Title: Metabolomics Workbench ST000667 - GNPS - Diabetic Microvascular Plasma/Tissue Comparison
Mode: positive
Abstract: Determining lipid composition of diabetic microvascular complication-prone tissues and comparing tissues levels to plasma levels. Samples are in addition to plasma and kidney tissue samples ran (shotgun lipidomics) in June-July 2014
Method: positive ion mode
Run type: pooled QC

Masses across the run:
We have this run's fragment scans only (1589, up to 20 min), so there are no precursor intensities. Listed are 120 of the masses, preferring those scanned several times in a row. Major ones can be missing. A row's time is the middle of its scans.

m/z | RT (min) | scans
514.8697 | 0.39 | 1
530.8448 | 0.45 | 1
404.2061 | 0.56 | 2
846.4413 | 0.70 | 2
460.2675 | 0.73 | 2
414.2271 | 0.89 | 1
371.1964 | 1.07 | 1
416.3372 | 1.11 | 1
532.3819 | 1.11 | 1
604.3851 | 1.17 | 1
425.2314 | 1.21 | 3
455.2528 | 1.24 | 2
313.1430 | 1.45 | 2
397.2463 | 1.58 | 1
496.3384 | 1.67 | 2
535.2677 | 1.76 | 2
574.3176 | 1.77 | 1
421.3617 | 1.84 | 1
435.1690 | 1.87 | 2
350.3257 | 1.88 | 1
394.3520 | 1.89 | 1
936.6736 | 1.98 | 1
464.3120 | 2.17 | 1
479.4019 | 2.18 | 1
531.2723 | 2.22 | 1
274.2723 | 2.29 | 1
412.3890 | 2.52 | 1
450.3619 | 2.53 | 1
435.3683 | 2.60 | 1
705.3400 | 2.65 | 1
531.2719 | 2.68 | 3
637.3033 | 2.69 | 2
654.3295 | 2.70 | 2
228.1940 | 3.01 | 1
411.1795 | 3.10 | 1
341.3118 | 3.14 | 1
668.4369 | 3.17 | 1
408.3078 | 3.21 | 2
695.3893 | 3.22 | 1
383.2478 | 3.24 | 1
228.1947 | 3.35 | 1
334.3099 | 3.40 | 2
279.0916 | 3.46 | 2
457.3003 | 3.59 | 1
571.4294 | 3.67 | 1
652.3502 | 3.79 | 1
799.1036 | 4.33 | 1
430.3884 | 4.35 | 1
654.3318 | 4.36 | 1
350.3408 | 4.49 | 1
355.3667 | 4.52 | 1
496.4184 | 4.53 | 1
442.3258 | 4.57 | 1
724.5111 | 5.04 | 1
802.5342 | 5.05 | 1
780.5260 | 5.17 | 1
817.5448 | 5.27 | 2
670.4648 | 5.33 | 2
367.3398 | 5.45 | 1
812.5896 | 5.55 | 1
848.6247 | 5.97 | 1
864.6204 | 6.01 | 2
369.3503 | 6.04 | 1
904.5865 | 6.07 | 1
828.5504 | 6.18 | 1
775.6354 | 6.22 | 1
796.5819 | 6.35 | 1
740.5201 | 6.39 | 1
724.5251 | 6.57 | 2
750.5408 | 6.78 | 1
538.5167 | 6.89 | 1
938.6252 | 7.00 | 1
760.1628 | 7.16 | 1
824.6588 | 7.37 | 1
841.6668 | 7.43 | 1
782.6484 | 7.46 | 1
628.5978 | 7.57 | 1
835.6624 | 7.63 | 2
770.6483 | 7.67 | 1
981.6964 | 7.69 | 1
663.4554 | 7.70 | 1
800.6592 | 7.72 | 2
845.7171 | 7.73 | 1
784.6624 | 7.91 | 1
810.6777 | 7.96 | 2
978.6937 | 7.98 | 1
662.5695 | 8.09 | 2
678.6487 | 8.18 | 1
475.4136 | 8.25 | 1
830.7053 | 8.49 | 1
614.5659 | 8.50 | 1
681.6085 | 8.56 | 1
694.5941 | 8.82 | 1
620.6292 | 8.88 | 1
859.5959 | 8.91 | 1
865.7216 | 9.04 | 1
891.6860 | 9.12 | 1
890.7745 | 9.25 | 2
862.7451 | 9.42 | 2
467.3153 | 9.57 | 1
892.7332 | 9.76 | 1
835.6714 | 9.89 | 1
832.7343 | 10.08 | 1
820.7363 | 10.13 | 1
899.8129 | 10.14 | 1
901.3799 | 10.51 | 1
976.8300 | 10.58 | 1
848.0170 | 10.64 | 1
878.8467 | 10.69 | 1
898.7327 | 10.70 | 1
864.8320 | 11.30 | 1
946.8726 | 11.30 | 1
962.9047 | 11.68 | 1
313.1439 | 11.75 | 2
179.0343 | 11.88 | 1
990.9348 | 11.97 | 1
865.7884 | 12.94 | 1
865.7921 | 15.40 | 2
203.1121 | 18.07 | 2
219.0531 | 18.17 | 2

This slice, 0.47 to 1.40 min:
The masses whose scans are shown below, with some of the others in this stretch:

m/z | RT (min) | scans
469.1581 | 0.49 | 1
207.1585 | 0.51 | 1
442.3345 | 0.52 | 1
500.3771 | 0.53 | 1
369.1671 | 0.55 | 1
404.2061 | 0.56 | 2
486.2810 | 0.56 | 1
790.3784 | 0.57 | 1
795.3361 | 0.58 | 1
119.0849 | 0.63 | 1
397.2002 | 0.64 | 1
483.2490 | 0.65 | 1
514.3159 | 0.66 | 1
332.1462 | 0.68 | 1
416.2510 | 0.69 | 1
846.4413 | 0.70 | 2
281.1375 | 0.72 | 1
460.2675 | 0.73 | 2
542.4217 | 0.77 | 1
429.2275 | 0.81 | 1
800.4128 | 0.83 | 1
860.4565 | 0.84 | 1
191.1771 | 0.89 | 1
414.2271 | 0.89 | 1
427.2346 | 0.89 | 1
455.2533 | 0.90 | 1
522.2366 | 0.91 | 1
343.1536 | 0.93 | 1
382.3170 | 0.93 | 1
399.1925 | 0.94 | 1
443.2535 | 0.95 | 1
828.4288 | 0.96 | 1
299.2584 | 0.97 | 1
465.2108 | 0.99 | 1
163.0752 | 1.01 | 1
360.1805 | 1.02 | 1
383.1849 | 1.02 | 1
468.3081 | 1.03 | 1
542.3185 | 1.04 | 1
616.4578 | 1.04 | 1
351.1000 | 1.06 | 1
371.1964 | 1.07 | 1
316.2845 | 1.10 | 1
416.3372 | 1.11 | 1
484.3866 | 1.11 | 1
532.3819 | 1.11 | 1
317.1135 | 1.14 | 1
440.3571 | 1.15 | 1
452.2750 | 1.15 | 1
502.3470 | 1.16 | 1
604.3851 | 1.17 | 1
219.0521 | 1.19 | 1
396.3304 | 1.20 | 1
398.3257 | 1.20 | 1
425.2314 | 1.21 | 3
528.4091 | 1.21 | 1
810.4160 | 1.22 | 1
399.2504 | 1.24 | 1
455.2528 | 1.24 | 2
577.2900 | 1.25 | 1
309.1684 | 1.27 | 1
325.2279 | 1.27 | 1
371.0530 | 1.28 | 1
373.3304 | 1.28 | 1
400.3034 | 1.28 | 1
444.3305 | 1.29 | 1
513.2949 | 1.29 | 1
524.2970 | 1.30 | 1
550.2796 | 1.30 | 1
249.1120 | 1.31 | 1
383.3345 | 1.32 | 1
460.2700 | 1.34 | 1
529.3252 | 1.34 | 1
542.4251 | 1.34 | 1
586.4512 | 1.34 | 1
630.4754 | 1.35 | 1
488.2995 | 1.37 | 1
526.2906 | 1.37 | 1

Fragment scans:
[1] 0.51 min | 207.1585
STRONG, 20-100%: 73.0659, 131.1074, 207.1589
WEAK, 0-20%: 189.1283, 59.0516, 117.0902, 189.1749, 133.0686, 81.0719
Best ion formula, uncertain: C10H23O4+. This scan alone may not settle the call.

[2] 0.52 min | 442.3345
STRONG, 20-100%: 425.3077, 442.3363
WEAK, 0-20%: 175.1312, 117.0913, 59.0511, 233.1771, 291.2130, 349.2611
[M+NH4]+ of C21H44O8; probably PPG (7), CC(O)COC(C)COC(C)COC(C)COC(C)COC(C)COC(C)CO or a near isomer. Confidence 0.78.
Candidates for C21H44O8 [M+NH4]+, with the chance of each: PPG (7), CC(O)COC(C)COC(C)COC(C)COC(C)COC(C)COC(C)CO (0.41); CC(O)COCC(C)OCC(C)OCC(C)OCC(C)OCC(C)OCC(C)O (0.07); OCCCOCCCOCCCOCCCOCCCOCCCOCCCO (0.06); not listed (0.46)
Assigned peaks: 442.3363 C21H48NO8+ (precursor); 425.3077 C21H45O8+ loss of NH3; 233.1771 C15H23NO+•; 117.0913 C6H13O2+

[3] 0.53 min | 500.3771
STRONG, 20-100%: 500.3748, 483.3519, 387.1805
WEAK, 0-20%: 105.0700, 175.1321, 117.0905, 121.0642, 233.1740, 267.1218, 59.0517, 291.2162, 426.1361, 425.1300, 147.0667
[M+NH4]+ of C24H50O9, probably PPG (8), CC(O)COC(C)COC(C)COC(C)COC(C)COC(C)COC(C)COC(C)CO. Confidence 0.71.
Candidates for C24H50O9 [M+NH4]+, with the chance of each: PPG (8), CC(O)COC(C)COC(C)COC(C)COC(C)COC(C)COC(C)COC(C)CO (0.71); CC(O)COC(C)COC(C)COC(C)COCC(C)OCC(C)OCC(C)OCC(C)O (0.08); OCCCOCCCOCCCOCCCOCCCOCCCOCCCOCCCO (0.04); not listed (0.17)
Assigned peaks: 500.3748 C24H54NO9+ (precursor); 483.3519 C24H51O9+ loss of NH3; 233.1740 C12H25O4+; 175.1321 C9H19O3+; 121.0642 C8H9O+; 117.0905 C6H13O2+; 105.0700 C8H9+

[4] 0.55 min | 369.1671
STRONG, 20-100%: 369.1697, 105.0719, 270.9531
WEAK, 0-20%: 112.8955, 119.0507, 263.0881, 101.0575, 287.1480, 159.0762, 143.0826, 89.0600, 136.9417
Best ion formula, uncertain: C22H25O5+. Another ion of the same compound would help confirm this.

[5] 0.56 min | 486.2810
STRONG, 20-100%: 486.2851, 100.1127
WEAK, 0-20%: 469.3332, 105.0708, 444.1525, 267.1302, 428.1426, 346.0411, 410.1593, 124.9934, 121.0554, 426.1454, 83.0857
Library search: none. Formula: undetermined. Low-mass fragments fit 105.0708 C8H9+, 100.1127 C6H14N+.

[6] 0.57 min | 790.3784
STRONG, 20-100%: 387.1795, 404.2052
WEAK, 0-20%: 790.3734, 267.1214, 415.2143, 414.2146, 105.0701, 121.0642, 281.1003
Ion formula C44H56NO12+; adduct and structure open. Another ion of the same compound would help confirm this. Confidence 0.92.
Assigned peaks: 790.3734 C44H56NO12+ (precursor); 414.2146 C20H32NO8+; 404.2052 C22H30NO6+; 387.1795 C22H27O6+; 267.1214 C14H19O5+; 105.0701 C8H9+

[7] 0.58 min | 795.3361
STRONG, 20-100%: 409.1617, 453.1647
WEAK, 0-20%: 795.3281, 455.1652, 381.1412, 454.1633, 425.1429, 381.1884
Ion formula C44H52NaO12+; adduct and structure open. Confidence 0.96.
Assigned peaks: 795.3281 C44H52NaO12+ (precursor); 455.1652 C23H28NaO8+; 453.1647 C27H26NaO5+; 381.1412 C15H25O11+

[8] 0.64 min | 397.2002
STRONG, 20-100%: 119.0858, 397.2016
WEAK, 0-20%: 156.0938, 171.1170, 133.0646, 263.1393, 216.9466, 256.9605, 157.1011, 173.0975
Ion formula C24H29O5+; adduct and structure open. Confidence 0.96.
Candidates for C24H30O6 [M+H-H2O]+, with the chance of each: Dimethyldibenzylidene sorbitol, Cc1ccc(C2OC3COC(c4ccc(C)c(C)c4)OC3C(C(O)CO)O2)cc1C (0.21); Cc1ccc(C)c(C2OC3COC(c4cc(C)ccc4C)OC3C(C(O)CO)O2)c1 (0.07); not listed (0.72)
Assigned peaks: 397.2016 C24H29O5+ (precursor); 171.1170 C13H15+; 156.0938 C12H12+•; 133.0646 C9H9O+; 119.0858 C9H11+

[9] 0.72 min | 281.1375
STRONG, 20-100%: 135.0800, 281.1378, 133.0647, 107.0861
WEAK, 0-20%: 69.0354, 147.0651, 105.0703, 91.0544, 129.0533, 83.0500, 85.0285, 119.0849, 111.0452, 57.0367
Ion formula C15H21O5+; adduct and structure open. Confidence 0.99.
Assigned peaks: 281.1378 C15H21O5+ (precursor); 147.0651 C6H11O4+; 135.0800 C9H11O+; 133.0647 C9H9O+; 119.0849 C9H11+; 107.0861 C8H11+; 105.0703 C8H9+; 91.0544 C7H7+; 85.0285 C4H5O2+; 83.0500 C5H7O+

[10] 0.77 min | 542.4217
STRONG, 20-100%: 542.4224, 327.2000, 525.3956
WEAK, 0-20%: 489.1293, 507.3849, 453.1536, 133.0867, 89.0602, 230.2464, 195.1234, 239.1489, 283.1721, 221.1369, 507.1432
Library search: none. Formula: undetermined. Neutral losses: NH3 to 525.3956, H2O + NH3 to 507.3849. Low-mass fragments fit 133.0867 C6H13O3+, 89.0602 C4H9O2+. Possible markers: 133.0867 (polyethylene glycol unit), 89.0602 (polyethylene glycol unit).

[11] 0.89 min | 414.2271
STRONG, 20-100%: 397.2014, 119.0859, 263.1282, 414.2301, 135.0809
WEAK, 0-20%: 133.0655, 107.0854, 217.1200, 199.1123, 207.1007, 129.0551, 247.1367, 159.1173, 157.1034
Ion formula C24H32NO5+; adduct and structure open. Confidence 0.99.
Assigned peaks: 414.2301 C24H32NO5+ (precursor); 397.2014 C24H29O5+ loss of NH3; 263.1282 C15H19O4+; 207.1007 C12H15O3+; 199.1123 C14H15O+; 135.0809 C9H11O+; 133.0655 C9H9O+; 129.0551 C6H9O3+; 119.0859 C9H11+; 107.0854 C8H11+

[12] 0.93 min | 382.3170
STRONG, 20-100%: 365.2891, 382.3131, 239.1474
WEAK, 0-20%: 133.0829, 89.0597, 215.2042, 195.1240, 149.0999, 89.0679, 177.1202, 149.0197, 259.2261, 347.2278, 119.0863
C19H44NO6+; most likely C19H40O6 as [M+NH4]+. No structure assigned. Confidence 0.97. Class: Organooxygen compounds.
Candidates for C19H40O6 [M+NH4]+, with the chance of each: CC(C)CCCCCCOCCOCCOCCOCCOCCO (0.10); 3,6,9,12,15-Pentaoxatetracosan-1-ol, CCCCCCCCCOCCOCCOCCOCCOCCO (0.06); CCC(C)CCCCCOCCOCCOCCOCCOCCO (0.06); not listed (0.78)
Assigned peaks: 382.3131 C19H44NO6+ (precursor); 365.2891 C19H41O6+ loss of NH3; 239.1474 C10H23O6+; 89.0597 C4H9O2+

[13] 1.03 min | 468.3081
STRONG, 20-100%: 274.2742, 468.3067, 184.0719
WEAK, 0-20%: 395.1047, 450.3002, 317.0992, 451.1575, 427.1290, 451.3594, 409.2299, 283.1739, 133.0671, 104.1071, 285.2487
Ion formula C22H47NO7P+; adduct and structure open. This scan alone may not settle the call. Confidence 0.92.
Assigned peaks: 468.3067 C22H47NO7P+ (precursor); 450.3002 C22H45NO6P+ loss of H2O; 274.2742 C16H36NO2+; 184.0719 C5H15NO4P+

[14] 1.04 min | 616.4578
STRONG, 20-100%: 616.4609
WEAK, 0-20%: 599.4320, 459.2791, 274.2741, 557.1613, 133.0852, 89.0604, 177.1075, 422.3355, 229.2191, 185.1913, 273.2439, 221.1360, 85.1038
Ion formula C30H66NO11+; adduct and structure open. Confidence 0.99. Class: Organooxygen compounds.
Assigned peaks: 616.4609 C30H66NO11+ (precursor); 599.4320 C30H63O11+ loss of NH3; 459.2791 C20H43O11+; 274.2741 C16H36NO2+; 273.2439 C16H33O3+; 133.0852 C6H13O3+; 89.0604 C4H9O2+

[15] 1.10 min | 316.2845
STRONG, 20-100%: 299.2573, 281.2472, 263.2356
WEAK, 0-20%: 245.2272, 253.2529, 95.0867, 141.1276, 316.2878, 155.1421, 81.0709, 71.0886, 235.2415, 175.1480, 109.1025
Best ion formula, uncertain: C18H38NO3+. Confidence 0.80.
Assigned peaks: 316.2878 C18H38NO3+ (precursor); 299.2573 C18H35O3+ loss of NH3; 281.2472 C18H33O2+ loss of H2O + NH3; 263.2356 C18H31O+ loss of 2 H2O + NH3; 253.2529 C17H33O+ loss of CH5NO2; 245.2272 C18H29+; 235.2415 C17H31+; 155.1421 C10H19O+; 141.1276 C9H17O+; 81.0709 C6H9+

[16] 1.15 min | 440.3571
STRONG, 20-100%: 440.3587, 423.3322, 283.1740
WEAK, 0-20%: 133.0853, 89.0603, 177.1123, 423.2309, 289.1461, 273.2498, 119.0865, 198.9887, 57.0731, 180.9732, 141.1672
[M+NH4]+ of C22H46O7; a weak lead is CCCCCCCCCCOCCOCCOCCOCCOCCOCCO or something close to it. Confidence 0.53.
Assigned peaks: 440.3587 C22H50NO7+ (precursor); 423.3322 C22H47O7+ loss of NH3; 283.1740 C12H27O7+; 177.1123 C8H17O4+; 133.0853 C6H13O3+; 119.0865 C9H11+; 89.0603 C4H9O2+

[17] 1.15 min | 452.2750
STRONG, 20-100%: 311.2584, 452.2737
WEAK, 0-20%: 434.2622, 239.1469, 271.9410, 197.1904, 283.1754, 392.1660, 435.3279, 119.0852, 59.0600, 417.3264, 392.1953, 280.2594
Level 3: LPE 16:1 | C21H42NO7P | [M+H]+.
Assigned peaks: 452.2737 C21H43NO7P+ (precursor); 311.2584 C19H35O3+; 197.1904 C13H25O+; 119.0852 C9H11+

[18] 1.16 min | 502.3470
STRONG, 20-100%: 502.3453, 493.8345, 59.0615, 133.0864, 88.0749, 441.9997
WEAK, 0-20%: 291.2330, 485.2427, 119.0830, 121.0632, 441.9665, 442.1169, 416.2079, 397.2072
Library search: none. Formula: undetermined. Low-mass fragments fit 133.0864 C6H13O3+, 88.0749 C4H10NO+. Possible markers: 133.0864 (polyethylene glycol unit).

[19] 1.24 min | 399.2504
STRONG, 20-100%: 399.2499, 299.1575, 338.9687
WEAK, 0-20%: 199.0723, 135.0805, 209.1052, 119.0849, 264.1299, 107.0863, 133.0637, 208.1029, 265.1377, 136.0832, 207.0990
Best ion formula, uncertain: C18H40O7P+. This scan alone may not settle the call.

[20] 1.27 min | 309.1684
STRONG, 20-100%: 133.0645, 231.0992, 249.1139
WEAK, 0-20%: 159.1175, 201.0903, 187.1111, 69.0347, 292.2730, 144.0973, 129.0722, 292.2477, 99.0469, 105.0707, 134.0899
C17H25O5+; most likely C17H24O5 as [M+H]+. No structure assigned. This scan alone may not settle the call. Confidence 0.79.
Assigned peaks: 187.1111 C13H15O+; 159.1175 C12H15+; 133.0645 C9H9O+

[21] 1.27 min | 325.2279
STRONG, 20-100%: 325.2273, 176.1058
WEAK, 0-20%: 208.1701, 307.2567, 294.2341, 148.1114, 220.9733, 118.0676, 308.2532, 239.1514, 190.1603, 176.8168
Best ion formula, uncertain: C21H29N2O+. This scan alone may not settle the call. Confidence 0.80.
Assigned peaks: 325.2273 C21H29N2O+ (precursor); 208.1701 C13H22NO+; 176.1058 C11H14NO+

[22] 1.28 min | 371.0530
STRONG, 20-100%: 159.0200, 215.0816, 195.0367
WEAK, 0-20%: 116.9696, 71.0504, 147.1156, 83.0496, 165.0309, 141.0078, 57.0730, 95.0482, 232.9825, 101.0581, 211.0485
Reads as metal adduct ion. This scan alone may not settle the call. Confidence 0.72.

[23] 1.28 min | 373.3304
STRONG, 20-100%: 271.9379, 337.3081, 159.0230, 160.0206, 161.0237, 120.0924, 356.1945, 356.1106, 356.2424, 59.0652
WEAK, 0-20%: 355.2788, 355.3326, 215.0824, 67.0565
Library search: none. Formula: undetermined.

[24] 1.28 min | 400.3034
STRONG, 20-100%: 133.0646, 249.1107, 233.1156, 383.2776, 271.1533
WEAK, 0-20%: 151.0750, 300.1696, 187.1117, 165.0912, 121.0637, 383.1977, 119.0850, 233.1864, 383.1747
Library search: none. Formula: undetermined. Neutral losses: NH3 to 383.2776. Low-mass fragments fit 119.0850 C9H11+.

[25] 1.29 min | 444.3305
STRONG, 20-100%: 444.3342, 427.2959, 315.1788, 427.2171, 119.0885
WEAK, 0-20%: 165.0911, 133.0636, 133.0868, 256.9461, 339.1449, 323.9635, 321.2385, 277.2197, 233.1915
Ion formula C24H46NO6+; adduct and structure open. This scan alone may not settle the call.

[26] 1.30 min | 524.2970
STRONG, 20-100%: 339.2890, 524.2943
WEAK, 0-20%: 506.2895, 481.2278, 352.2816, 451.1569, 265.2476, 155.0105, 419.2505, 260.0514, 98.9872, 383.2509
A weak lead: LPS 18:1, C24H46NO9P, [M+H]+. Confidence 0.51.
Assigned peaks: 524.2943 C24H47NO9P+ (precursor); 506.2895 C24H45NO8P+ loss of H2O; 339.2890 C21H39O3+

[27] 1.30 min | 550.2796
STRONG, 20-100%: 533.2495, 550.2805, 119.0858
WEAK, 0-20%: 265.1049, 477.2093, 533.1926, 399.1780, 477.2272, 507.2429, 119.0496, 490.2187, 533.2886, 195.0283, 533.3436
Best ion formula, uncertain: C32H40NO7+. Confidence 0.58.
Assigned peaks: 550.2805 C32H40NO7+ (precursor); 533.2495 C32H37O7+ loss of NH3; 490.2187 C29H32NO6+ loss of C3H8O; 477.2272 C29H33O6+ loss of C3H7NO; 399.1780 C23H27O6+; 265.1049 C14H17O5+; 119.0858 C9H11+; 119.0496 C8H7O+

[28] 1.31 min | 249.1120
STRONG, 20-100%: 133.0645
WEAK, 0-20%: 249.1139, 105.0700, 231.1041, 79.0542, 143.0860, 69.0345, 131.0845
Ion formula C14H17O4+; adduct and structure open. Confidence 1.00.
Assigned peaks: 249.1139 C14H17O4+ (precursor); 133.0645 C9H9O+; 105.0700 C8H9+; 79.0542 C6H7+

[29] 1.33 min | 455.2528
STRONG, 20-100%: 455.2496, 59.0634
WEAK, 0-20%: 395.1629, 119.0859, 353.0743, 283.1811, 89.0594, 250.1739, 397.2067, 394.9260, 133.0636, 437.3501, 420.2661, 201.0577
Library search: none. Formula: undetermined. Low-mass fragments fit 119.0859 C9H11+, 89.0594 C4H9O2+.

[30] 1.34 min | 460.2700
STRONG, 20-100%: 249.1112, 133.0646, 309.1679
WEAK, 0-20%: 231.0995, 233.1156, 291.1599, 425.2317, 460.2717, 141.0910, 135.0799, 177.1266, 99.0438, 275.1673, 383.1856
C26H38NO6+; most likely C26H34O6 as [M+NH4]+. No structure assigned. Confidence 0.82.
Assigned peaks: 460.2717 C26H38NO6+ (precursor); 425.2317 C26H33O5+ loss of H2O + NH3; 309.1679 C17H25O5+; 291.1599 C17H23O4+; 249.1112 C14H17O4+; 233.1156 C14H17O3+; 177.1266 C12H17O+; 141.0910 C8H13O2+; 135.0799 C9H11O+; 133.0646 C9H9O+

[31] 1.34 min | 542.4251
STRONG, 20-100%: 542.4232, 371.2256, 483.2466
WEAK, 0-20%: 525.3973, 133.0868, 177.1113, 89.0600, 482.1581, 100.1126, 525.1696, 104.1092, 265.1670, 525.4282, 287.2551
[M+NH4]+ of C27H56O9; a weak lead is CCCCCCCCCCCOCCOCCOCCOCCOCCOCCOCCOCCO or something close to it. Confidence 0.58.
Assigned peaks: 542.4232 C27H60NO9+ (precursor); 525.3973 C27H57O9+ loss of NH3; 371.2256 C16H35O9+; 177.1113 C8H17O4+; 133.0868 C6H13O3+; 89.0600 C4H9O2+

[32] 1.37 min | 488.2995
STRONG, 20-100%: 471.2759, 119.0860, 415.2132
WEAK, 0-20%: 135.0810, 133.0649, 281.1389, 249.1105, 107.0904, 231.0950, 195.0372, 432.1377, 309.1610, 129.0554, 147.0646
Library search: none. Formula: undetermined. Neutral losses: NH3 to 471.2759. Low-mass fragments fit 135.0810 C9H11O+, 119.0860 C9H11+.

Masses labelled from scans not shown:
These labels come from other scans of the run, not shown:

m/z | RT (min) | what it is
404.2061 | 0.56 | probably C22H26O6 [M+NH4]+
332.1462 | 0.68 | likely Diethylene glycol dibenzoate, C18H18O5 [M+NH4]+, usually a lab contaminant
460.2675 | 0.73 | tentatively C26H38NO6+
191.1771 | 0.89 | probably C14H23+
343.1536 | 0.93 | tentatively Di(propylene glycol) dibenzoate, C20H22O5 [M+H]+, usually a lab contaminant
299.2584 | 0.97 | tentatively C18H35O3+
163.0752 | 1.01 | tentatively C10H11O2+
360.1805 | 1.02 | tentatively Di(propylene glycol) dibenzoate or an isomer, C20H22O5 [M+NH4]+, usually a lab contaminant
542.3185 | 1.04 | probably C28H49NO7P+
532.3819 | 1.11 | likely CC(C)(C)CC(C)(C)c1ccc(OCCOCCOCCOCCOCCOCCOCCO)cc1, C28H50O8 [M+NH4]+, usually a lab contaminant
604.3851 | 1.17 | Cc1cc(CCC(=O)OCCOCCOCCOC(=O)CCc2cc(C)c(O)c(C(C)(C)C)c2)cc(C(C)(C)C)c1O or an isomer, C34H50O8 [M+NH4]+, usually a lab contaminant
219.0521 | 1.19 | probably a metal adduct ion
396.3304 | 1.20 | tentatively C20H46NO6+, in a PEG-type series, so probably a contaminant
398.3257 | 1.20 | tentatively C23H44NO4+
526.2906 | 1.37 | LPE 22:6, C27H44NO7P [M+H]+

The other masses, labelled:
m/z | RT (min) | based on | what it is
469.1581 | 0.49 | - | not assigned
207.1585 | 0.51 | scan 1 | tentatively C10H23O4+
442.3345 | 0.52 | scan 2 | likely PPG (7) or an isomer, C21H44O8 [M+NH4]+, usually a lab contaminant
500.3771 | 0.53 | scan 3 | likely PPG (8), C24H50O9 [M+NH4]+, usually a lab contaminant
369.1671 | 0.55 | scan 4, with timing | probably [M+H-H2O]+ of the molecule that gives 404.2061 (C22H26O6)
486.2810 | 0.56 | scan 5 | not assigned
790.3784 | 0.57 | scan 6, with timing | probably [2M+NH4]+ of the molecule that gives 404.2061 (C22H26O6)
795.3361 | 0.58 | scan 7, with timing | probably [2M+Na]+ of the molecule that gives 404.2061 (C22H26O6)
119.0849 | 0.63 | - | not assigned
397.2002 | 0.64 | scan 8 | C24H29O5+
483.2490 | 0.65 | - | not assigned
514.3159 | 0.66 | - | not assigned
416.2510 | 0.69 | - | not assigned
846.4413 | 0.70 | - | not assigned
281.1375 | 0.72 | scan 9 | C15H21O5+
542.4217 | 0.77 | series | probably an ethoxylated polymer, one of a series with steps of C2H4O
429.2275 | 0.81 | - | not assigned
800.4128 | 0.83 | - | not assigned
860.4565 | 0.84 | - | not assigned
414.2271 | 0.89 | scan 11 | C24H32NO5+
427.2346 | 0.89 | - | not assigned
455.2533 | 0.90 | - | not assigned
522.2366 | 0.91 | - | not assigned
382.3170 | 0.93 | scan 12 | probably C19H40O6 [M+NH4]+
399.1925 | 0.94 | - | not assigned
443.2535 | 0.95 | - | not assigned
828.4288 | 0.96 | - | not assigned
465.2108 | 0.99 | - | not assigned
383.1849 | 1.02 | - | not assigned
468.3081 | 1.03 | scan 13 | probably C22H47NO7P+
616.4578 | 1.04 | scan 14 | C30H66NO11+
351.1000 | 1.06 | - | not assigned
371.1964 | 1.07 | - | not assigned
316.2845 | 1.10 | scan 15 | tentatively C18H38NO3+
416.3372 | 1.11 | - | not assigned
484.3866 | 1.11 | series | probably an ethoxylated polymer, one of a series with steps of C2H4O
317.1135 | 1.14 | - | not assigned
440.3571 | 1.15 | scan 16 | tentatively CCCCCCCCCCOCCOCCOCCOCCOCCOCCO or an isomer, C22H46O7 [M+NH4]+, usually a lab contaminant
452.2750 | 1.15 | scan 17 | LPE 16:1, C21H42NO7P [M+H]+
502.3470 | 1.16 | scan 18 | not assigned
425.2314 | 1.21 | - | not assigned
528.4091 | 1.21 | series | probably an ethoxylated polymer, one of a series with steps of C2H4O
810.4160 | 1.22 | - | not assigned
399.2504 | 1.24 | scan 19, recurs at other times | tentatively C18H40O7P+ (perhaps background, or a peak's tail)
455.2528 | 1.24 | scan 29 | not assigned
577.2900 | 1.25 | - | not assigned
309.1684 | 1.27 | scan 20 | probably C17H24O5 [M+H]+
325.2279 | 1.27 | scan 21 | tentatively C21H29N2O+
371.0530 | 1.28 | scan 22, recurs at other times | probably a metal adduct ion (perhaps background, or a peak's tail)
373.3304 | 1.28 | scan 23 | not assigned
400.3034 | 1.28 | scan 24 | not assigned
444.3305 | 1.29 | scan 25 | probably C24H46NO6+
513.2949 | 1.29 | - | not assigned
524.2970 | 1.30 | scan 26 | tentatively LPS 18:1, C24H46NO9P [M+H]+
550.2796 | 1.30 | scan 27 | tentatively C32H40NO7+
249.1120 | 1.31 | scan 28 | C14H17O4+
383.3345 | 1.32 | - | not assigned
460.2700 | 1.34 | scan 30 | probably C26H34O6 [M+NH4]+
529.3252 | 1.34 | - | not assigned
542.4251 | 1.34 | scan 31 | tentatively CCCCCCCCCCCOCCOCCOCCOCCOCCOCCOCCOCCO or an isomer, C27H56O9 [M+NH4]+, usually a lab contaminant
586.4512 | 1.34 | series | probably an ethoxylated polymer, one of a series with steps of C2H4O
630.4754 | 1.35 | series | probably an ethoxylated polymer, one of a series with steps of C2H4O
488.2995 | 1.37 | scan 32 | not assigned

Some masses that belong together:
- At 0.56 min, 4 masses probably come from one molecule, C22H26O6: 404.2061 [M+NH4]+, 369.1671 [M+H-H2O]+, 795.3361 [2M+Na]+ and 790.3784 [2M+NH4]+.